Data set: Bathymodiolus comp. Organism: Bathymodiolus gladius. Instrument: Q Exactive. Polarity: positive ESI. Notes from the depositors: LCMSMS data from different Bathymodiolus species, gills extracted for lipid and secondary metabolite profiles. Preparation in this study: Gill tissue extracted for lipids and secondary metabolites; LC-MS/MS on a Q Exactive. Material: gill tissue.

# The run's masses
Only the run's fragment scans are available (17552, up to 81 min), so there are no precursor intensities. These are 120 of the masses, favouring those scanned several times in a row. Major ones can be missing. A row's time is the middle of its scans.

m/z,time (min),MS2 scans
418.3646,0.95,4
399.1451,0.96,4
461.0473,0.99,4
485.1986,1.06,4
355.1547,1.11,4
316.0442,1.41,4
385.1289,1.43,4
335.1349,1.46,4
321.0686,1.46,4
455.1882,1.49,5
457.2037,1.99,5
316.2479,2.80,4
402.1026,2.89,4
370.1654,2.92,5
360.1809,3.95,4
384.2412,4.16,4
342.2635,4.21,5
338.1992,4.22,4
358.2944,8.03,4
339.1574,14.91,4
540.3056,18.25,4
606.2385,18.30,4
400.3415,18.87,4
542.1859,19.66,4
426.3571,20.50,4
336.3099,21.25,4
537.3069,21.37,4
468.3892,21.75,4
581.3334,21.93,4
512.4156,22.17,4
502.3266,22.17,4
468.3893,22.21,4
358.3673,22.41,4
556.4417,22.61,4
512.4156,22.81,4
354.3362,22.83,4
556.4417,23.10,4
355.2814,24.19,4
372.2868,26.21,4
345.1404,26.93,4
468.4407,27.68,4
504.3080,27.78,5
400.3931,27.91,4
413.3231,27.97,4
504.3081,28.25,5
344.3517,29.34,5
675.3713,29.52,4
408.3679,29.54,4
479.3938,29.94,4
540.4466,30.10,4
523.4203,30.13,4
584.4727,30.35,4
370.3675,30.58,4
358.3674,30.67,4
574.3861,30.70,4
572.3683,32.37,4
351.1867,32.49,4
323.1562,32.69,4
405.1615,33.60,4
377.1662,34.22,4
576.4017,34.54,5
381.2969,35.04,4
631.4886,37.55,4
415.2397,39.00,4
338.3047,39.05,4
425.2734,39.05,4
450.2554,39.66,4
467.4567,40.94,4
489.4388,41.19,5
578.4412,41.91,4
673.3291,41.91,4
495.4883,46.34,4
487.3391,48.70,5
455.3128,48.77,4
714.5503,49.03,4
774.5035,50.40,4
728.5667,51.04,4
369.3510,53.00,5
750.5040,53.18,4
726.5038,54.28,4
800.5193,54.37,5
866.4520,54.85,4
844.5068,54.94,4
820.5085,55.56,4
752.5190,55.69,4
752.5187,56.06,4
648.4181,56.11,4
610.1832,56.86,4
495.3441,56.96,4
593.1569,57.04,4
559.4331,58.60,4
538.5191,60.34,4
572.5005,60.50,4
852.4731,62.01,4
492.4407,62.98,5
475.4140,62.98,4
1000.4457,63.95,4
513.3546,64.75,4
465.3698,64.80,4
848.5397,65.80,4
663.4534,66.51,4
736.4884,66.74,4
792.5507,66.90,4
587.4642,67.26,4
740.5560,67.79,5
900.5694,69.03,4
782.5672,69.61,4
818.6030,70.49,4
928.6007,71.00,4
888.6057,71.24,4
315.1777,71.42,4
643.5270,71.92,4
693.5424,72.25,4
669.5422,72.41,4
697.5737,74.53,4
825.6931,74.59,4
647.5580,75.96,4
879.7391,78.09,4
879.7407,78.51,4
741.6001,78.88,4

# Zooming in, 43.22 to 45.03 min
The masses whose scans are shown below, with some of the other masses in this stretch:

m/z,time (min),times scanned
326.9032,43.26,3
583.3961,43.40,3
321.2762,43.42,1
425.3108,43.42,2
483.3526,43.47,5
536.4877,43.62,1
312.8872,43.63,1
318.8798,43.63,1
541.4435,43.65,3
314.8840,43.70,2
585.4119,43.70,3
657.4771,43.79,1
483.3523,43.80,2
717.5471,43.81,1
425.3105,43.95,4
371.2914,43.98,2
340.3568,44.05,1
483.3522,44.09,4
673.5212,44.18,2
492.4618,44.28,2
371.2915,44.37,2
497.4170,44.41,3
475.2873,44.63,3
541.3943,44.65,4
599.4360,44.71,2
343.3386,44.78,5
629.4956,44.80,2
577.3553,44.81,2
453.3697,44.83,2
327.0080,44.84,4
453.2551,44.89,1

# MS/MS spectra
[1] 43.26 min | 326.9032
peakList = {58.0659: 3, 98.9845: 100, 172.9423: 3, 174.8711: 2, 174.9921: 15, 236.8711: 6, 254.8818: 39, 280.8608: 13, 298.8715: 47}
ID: Reads as inorganic or metal-containing ion. (p = 0.80)

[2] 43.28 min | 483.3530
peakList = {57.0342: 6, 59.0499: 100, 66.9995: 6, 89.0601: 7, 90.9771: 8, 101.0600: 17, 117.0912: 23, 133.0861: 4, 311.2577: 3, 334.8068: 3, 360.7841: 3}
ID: PPG (8), CC(O)COC(C)COC(C)COC(C)COC(C)COC(C)COC(C)COC(C)CO or a close isomer (C24H50O9, [M+H]+). (p = 0.94).
Possible structures for C24H50O9 [M+H]+ (probability): PPG (8), CC(O)COC(C)COC(C)COC(C)COC(C)COC(C)COC(C)COC(C)CO (43%) | other (57%)
Fragment ions: 57.0342 = C3H5O+ | 59.0499 = C3H7O+ | 89.0601 = C4H9O2+ | 101.0600 = C5H9O2+ | 117.0912 = C6H13O2+

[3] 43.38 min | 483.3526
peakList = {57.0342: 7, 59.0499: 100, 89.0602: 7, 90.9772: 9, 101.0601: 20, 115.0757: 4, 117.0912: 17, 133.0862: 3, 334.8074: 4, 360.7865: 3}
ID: PPG (8), CC(O)COC(C)COC(C)COC(C)COC(C)COC(C)COC(C)COC(C)CO or a close isomer (C24H50O9, [M+H]+). (p = 0.94).
Possible structures for C24H50O9 [M+H]+ (probability): PPG (8), CC(O)COC(C)COC(C)COC(C)COC(C)COC(C)COC(C)COC(C)CO (43%) | other (57%)
Fragment ions: 57.0342 = C3H5O+ | 59.0499 = C3H7O+ | 89.0602 = C4H9O2+ | 101.0601 = C5H9O2+ | 117.0912 = C6H13O2+

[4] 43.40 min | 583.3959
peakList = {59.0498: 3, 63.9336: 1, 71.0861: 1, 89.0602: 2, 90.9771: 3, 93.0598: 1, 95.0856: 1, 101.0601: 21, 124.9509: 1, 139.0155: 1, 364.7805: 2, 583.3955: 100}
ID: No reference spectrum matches. Ranked ion formulas (unconfirmed): C29H60O9P+ 0.49. Small ions: 101.0601 C5H9O2+, 95.0856 C7H11+, 89.0602 C4H9O2+, 71.0861 C5H11+, 59.0498 C3H7O+.

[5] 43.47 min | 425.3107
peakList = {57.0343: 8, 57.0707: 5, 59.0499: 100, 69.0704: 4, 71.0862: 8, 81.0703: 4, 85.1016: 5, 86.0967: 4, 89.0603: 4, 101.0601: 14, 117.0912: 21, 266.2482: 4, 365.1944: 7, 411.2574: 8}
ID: PPG (7), CC(O)COC(C)COC(C)COC(C)COC(C)COC(C)COC(C)CO or a close isomer (C21H44O8, [M+H]+). (p = 0.91). Likely class: Organooxygen compounds.
Possible structures for C21H44O8 [M+H]+ (probability): PPG (7), CC(O)COC(C)COC(C)COC(C)COC(C)COC(C)COC(C)CO (47%) | other (53%)
Fragment ions: 57.0343 = C3H5O+ | 57.0707 = C4H9+ | 59.0499 = C3H7O+ | 71.0862 = C5H11+ | 85.1016 = C6H13+ | 89.0603 = C4H9O2+ | 101.0601 = C5H9O2+ | 117.0912 = C6H13O2+

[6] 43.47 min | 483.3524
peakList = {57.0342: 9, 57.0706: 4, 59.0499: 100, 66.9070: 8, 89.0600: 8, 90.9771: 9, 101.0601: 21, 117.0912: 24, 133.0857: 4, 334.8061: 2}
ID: PPG (8), CC(O)COC(C)COC(C)COC(C)COC(C)COC(C)COC(C)COC(C)CO or a close isomer (C24H50O9, [M+H]+). (p = 0.94).
Possible structures for C24H50O9 [M+H]+ (probability): PPG (8), CC(O)COC(C)COC(C)COC(C)COC(C)COC(C)COC(C)COC(C)CO (43%) | other (57%)
Fragment ions: 57.0342 = C3H5O+ | 59.0499 = C3H7O+ | 89.0600 = C4H9O2+ | 101.0601 = C5H9O2+ | 117.0912 = C6H13O2+

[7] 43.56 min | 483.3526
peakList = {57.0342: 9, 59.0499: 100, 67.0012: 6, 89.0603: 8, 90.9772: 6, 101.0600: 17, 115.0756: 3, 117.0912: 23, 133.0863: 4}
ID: PPG (8), CC(O)COC(C)COC(C)COC(C)COC(C)COC(C)COC(C)COC(C)CO or a close isomer (C24H50O9, [M+H]+). (p = 0.94).
Possible structures for C24H50O9 [M+H]+ (probability): PPG (8), CC(O)COC(C)COC(C)COC(C)COC(C)COC(C)COC(C)COC(C)CO (43%) | other (57%)
Fragment ions: 57.0342 = C3H5O+ | 59.0499 = C3H7O+ | 89.0603 = C4H9O2+ | 101.0600 = C5H9O2+ | 117.0912 = C6H13O2+ | 133.0863 = C6H13O3+

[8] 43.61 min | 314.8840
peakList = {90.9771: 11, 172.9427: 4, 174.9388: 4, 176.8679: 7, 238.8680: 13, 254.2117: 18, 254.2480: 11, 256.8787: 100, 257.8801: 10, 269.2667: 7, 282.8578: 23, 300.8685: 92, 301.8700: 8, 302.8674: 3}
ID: Reads as inorganic or metal-containing ion. (p = 0.80)

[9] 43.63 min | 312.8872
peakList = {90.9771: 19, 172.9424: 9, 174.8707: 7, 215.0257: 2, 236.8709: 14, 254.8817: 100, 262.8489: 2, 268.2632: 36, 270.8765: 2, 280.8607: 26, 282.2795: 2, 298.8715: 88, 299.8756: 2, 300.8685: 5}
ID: Reads as inorganic or metal-containing ion. (p = 0.80)

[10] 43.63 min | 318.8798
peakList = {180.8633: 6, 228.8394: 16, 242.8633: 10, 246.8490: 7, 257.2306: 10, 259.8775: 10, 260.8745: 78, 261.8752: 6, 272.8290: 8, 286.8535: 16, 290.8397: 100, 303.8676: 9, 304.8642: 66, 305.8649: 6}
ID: Reads as inorganic or metal-containing ion. (p = 0.80)

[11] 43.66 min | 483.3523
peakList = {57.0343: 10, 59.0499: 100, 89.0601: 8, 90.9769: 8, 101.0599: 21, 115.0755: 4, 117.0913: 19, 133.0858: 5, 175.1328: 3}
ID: PPG (8), CC(O)COC(C)COC(C)COC(C)COC(C)COC(C)COC(C)COC(C)CO or a close isomer (C24H50O9, [M+H]+). (p = 0.94). Likely class: Organooxygen compounds.
Possible structures for C24H50O9 [M+H]+ (probability): PPG (8), CC(O)COC(C)COC(C)COC(C)COC(C)COC(C)COC(C)COC(C)CO (43%) | other (57%)
Fragment ions: 57.0343 = C3H5O+ | 59.0499 = C3H7O+ | 89.0601 = C4H9O2+ | 101.0599 = C5H9O2+ | 117.0913 = C6H13O2+ | 133.0858 = C6H13O3+

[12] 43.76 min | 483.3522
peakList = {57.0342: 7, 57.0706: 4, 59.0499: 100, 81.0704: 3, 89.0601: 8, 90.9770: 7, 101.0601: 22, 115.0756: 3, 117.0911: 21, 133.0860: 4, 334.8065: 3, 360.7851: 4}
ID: PPG (8), CC(O)COC(C)COC(C)COC(C)COC(C)COC(C)COC(C)COC(C)CO or a close isomer (C24H50O9, [M+H]+). (p = 0.93). Likely class: Organooxygen compounds.
Possible structures for C24H50O9 [M+H]+ (probability): PPG (8), CC(O)COC(C)COC(C)COC(C)COC(C)COC(C)COC(C)COC(C)CO (43%) | other (57%)
Fragment ions: 57.0342 = C3H5O+ | 57.0706 = C4H9+ | 59.0499 = C3H7O+ | 89.0601 = C4H9O2+ | 101.0601 = C5H9O2+ | 117.0911 = C6H13O2+ | 133.0860 = C6H13O3+

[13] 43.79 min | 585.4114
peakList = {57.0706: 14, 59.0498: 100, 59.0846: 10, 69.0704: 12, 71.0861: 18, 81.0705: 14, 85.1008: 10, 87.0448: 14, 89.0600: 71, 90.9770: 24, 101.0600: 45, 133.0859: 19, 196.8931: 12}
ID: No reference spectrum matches. Ranked ion formulas (unconfirmed): C29H62O9P+ 0.51; C31H57N2O8+ 0.13. Top candidate: [M+H]+ of C29H61O9P. If C29H62O9P+: fragments: 133.0859 C6H13O3+, 101.0600 C5H9O2+, 89.0600 C4H9O2+, 87.0448 C4H7O2+, 85.1008 C6H13+, 81.0705 C6H9+, 71.0861 C5H11+, 69.0704 C5H9+, 59.0498 C3H7O+, 57.0706 C4H9+.

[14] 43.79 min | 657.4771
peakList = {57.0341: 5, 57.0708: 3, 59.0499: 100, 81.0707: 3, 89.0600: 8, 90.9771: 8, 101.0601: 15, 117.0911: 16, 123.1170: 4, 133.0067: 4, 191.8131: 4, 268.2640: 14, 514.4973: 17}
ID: Likely PPG (11), CC(O)COC(C)COC(C)COC(C)COC(C)COC(C)COC(C)COC(C)COC(C)COC(C)COC(C)CO (C33H68O12, [M+H]+). (p = 0.89). Likely class: Organooxygen compounds.
Possible structures for C33H68O12 [M+H]+ (probability): PPG (11), CC(O)COC(C)COC(C)COC(C)COC(C)COC(C)COC(C)COC(C)COC(C)COC(C)COC(C)CO (89%) | other (11%)
Fragment ions: 57.0341 = C3H5O+ | 59.0499 = C3H7O+ | 89.0600 = C4H9O2+ (piece *COC(C)CO) | 101.0601 = C5H9O2+ | 117.0911 = C6H13O2+

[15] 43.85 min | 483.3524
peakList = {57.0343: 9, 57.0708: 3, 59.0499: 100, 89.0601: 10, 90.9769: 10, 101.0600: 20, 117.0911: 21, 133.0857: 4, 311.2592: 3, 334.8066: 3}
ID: PPG (8), CC(O)COC(C)COC(C)COC(C)COC(C)COC(C)COC(C)COC(C)CO or a close isomer (C24H50O9, [M+H]+). (p = 0.93). Likely class: Organooxygen compounds.
Possible structures for C24H50O9 [M+H]+ (probability): PPG (8), CC(O)COC(C)COC(C)COC(C)COC(C)COC(C)COC(C)COC(C)CO (43%) | other (57%)
Fragment ions: 57.0343 = C3H5O+ | 59.0499 = C3H7O+ | 89.0601 = C4H9O2+ | 101.0600 = C5H9O2+ | 117.0911 = C6H13O2+ | 133.0857 = C6H13O3+

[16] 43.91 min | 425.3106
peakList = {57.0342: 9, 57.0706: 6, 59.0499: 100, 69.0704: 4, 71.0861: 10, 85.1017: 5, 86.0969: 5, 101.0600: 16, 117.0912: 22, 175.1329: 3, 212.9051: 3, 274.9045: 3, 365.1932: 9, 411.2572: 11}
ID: Level 3: C21H44O8 | [M+H]+ | PPG (7) or isomer | CC(O)COC(C)COC(C)COC(C)COC(C)COC(C)COC(C)CO. (Organic oxygen compounds > Organooxygen compounds).
Fragment ions: 57.0342 = C3H5O+ | 59.0499 = C3H7O+ | 117.0912 = C6H13O2+ | 175.1329 = C9H19O3+

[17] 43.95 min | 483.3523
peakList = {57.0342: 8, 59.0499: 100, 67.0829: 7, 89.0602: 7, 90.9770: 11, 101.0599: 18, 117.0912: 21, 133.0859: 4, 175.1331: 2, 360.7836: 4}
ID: PPG (8), CC(O)COC(C)COC(C)COC(C)COC(C)COC(C)COC(C)COC(C)CO or a close isomer (C24H50O9, [M+H]+). (p = 0.94). Likely class: Organooxygen compounds.
Possible structures for C24H50O9 [M+H]+ (probability): PPG (8), CC(O)COC(C)COC(C)COC(C)COC(C)COC(C)COC(C)COC(C)CO (43%) | other (57%)
Fragment ions: 57.0342 = C3H5O+ | 59.0499 = C3H7O+ | 89.0602 = C4H9O2+ | 101.0599 = C5H9O2+ | 117.0912 = C6H13O2+ | 133.0859 = C6H13O3+

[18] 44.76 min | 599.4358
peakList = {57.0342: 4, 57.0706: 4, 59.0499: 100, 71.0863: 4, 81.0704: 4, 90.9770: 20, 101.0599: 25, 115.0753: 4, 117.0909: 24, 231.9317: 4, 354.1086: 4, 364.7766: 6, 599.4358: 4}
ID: Tentatively CC(O)COC(C)COC(C)COC(C)COC(C)COCC(C)OCC(C)OCC(C)OCC(C)OCC(C)O or a related isomer (C30H62O11, [M+H]+). (p = 0.52). Likely class: Organooxygen compounds.
Fragment ions: 57.0342 = C3H5O+ | 59.0499 = C3H7O+ | 101.0599 = C5H9O2+ | 115.0753 = C6H11O2+ | 117.0909 = C6H13O2+ | 599.4358 = C30H63O11+ precursor

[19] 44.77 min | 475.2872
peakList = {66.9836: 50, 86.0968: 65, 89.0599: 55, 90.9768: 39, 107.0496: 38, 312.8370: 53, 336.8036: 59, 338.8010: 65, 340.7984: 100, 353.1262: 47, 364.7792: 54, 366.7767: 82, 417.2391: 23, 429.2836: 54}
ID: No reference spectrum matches. No confident formula. Losses from the precursor: CH2O2 to 429.2836. Small ions: 107.0496 C7H7O+, 89.0599 C4H9O2+, 86.0968 C5H12N+. Often a marker: 89.0599 (polyethylene glycol unit); isomers are possible.

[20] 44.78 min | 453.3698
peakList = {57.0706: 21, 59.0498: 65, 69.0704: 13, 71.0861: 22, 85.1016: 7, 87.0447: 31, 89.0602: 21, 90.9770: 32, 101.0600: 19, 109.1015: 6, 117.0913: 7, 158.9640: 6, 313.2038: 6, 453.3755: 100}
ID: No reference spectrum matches. No confident formula. Small ions: 117.0913 C6H13O2+, 109.1015 C8H13+, 101.0600 C5H9O2+, 89.0602 C4H9O2+, 87.0447 C4H7O2+, 85.1016 C6H13+, 71.0861 C5H11+, 69.0704 C5H9+, 59.0498 C3H7O+, 57.0706 C4H9+. Often a marker: 89.0602 (polyethylene glycol unit); isomers are possible.

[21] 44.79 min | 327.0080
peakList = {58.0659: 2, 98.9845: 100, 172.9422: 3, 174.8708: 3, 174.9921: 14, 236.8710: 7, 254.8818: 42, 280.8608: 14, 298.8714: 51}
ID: Tentative composition C9H19Cl3O4P+. (p = 0.66).
Possible structures for C9H18Cl3O4P [M+H]+ (probability): Tris(1-chloro-2-propyl)phosphate, CC(CCl)OP(=O)(OC(C)CCl)OC(C)CCl (22%) | other (78%)

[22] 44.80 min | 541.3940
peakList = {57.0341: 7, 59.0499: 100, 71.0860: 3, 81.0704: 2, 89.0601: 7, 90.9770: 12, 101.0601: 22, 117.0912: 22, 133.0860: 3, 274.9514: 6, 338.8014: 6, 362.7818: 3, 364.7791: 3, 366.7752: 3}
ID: [M+H]+ of C27H56O10; best candidate, uncertain: PPG (9), CC(O)COC(C)COC(C)COC(C)COC(C)COC(C)COC(C)COC(C)COC(C)CO. (p = 0.62). Likely class: Organooxygen compounds.
Possible structures for C27H56O10 [M+H]+ (probability): PPG (9), CC(O)COC(C)COC(C)COC(C)COC(C)COC(C)COC(C)COC(C)COC(C)CO (62%) | other (38%)
Fragment ions: 57.0341 = C3H5O+ | 59.0499 = C3H7O+ | 89.0601 = C4H9O2+ | 101.0601 = C5H9O2+ | 117.0912 = C6H13O2+

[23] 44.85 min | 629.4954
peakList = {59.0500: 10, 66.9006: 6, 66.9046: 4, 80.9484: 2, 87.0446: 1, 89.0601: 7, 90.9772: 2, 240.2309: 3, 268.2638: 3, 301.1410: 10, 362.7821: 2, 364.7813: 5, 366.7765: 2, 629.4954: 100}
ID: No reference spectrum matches. No confident formula. Small ions: 89.0601 C4H9O2+, 87.0446 C4H7O2+. Often a marker: 89.0601 (polyethylene glycol unit); isomers are possible.

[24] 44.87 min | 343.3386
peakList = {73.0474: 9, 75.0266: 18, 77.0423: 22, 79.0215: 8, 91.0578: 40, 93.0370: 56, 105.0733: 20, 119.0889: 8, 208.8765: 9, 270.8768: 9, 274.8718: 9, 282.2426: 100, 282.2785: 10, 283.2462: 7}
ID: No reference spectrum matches. No confident formula.

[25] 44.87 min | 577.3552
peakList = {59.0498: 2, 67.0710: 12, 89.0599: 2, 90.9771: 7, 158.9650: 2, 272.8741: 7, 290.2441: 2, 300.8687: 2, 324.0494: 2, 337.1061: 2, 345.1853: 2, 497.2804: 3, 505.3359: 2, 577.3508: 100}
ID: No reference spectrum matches. No confident formula. Small ions: 89.0599 C4H9O2+, 59.0498 C3H7O+. Often a marker: 89.0599 (polyethylene glycol unit); isomers are possible.

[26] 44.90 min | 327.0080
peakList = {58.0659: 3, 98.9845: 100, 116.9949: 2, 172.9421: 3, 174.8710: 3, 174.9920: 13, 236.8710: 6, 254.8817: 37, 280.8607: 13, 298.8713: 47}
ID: Tentative composition C9H19Cl3O4P+. (p = 0.66). Likely class: Organic phosphoric acids and derivatives.
Possible structures for C9H18Cl3O4P [M+H]+ (probability): Tris(1-chloro-2-propyl)phosphate, CC(CCl)OP(=O)(OC(C)CCl)OC(C)CCl (22%) | other (78%)

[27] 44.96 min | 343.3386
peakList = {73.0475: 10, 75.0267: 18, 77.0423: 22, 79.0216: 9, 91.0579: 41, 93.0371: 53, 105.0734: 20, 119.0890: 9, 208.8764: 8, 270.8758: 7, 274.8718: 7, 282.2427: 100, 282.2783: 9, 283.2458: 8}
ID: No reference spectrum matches. No confident formula.

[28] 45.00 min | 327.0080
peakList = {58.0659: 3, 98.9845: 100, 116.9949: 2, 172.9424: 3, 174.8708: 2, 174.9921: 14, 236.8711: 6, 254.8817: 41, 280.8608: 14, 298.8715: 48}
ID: Tentative composition C9H19Cl3O4P+. (p = 0.66). Likely class: Organic phosphoric acids and derivatives.
Possible structures for C9H18Cl3O4P [M+H]+ (probability): Tris(1-chloro-2-propyl)phosphate, CC(CCl)OP(=O)(OC(C)CCl)OC(C)CCl (22%) | other (78%)

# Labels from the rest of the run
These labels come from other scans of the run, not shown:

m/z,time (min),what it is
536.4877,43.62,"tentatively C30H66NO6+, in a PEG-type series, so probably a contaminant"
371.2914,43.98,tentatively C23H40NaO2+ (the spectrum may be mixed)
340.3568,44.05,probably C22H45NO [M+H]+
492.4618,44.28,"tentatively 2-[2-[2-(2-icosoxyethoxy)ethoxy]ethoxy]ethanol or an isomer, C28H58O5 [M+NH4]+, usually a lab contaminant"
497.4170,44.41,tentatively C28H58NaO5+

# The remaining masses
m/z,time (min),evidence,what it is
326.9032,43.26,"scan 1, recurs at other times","probably an inorganic or metal-containing ion (perhaps background, or a peak's tail)"
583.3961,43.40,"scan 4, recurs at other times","no label (perhaps background, or a peak's tail)"
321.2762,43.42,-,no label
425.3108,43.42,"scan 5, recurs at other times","PPG (7) or an isomer, C21H44O8 [M+H]+, usually a lab contaminant (perhaps background, or a peak's tail)"
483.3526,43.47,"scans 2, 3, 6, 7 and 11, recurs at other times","PPG (8) or an isomer, C24H50O9 [M+H]+, usually a lab contaminant (perhaps background, or a peak's tail)"
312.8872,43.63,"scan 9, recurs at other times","probably an inorganic or metal-containing ion (perhaps background, or a peak's tail)"
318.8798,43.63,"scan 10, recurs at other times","probably an inorganic or metal-containing ion (perhaps background, or a peak's tail)"
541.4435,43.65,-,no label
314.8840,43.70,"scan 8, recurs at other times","probably an inorganic or metal-containing ion (perhaps background, or a peak's tail)"
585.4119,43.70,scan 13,no label
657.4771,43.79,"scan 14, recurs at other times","likely PPG (11), C33H68O12 [M+H]+, usually a lab contaminant (perhaps background, or a peak's tail)"
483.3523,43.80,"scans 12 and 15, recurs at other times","PPG (8) or an isomer, C24H50O9 [M+H]+, usually a lab contaminant (perhaps background, or a peak's tail)"
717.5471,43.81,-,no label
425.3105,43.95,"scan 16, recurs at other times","tentatively PPG (7) or an isomer, C21H44O8 [M+H]+, usually a lab contaminant (perhaps background, or a peak's tail)"
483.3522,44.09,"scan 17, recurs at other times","PPG (8) or an isomer, C24H50O9 [M+H]+, usually a lab contaminant (perhaps background, or a peak's tail)"
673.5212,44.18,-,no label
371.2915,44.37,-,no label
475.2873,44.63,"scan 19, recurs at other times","no label (perhaps background, or a peak's tail)"
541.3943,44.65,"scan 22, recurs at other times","tentatively PPG (9), C27H56O10 [M+H]+, usually a lab contaminant (perhaps background, or a peak's tail)"
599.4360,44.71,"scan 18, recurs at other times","tentatively CC(O)COC(C)COC(C)COC(C)COC(C)COCC(C)OCC(C)OCC(C)OCC(C)OCC(C)O or an isomer, C30H62O11 [M+H]+, usually a lab contaminant (perhaps background, or a peak's tail)"
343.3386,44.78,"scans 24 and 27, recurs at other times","no label (perhaps background, or a peak's tail)"
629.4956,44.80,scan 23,no label
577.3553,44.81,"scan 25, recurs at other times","no label (perhaps background, or a peak's tail)"
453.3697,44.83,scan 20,no label
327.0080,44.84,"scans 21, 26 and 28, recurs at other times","tentatively C9H19Cl3O4P+ (perhaps background, or a peak's tail)"
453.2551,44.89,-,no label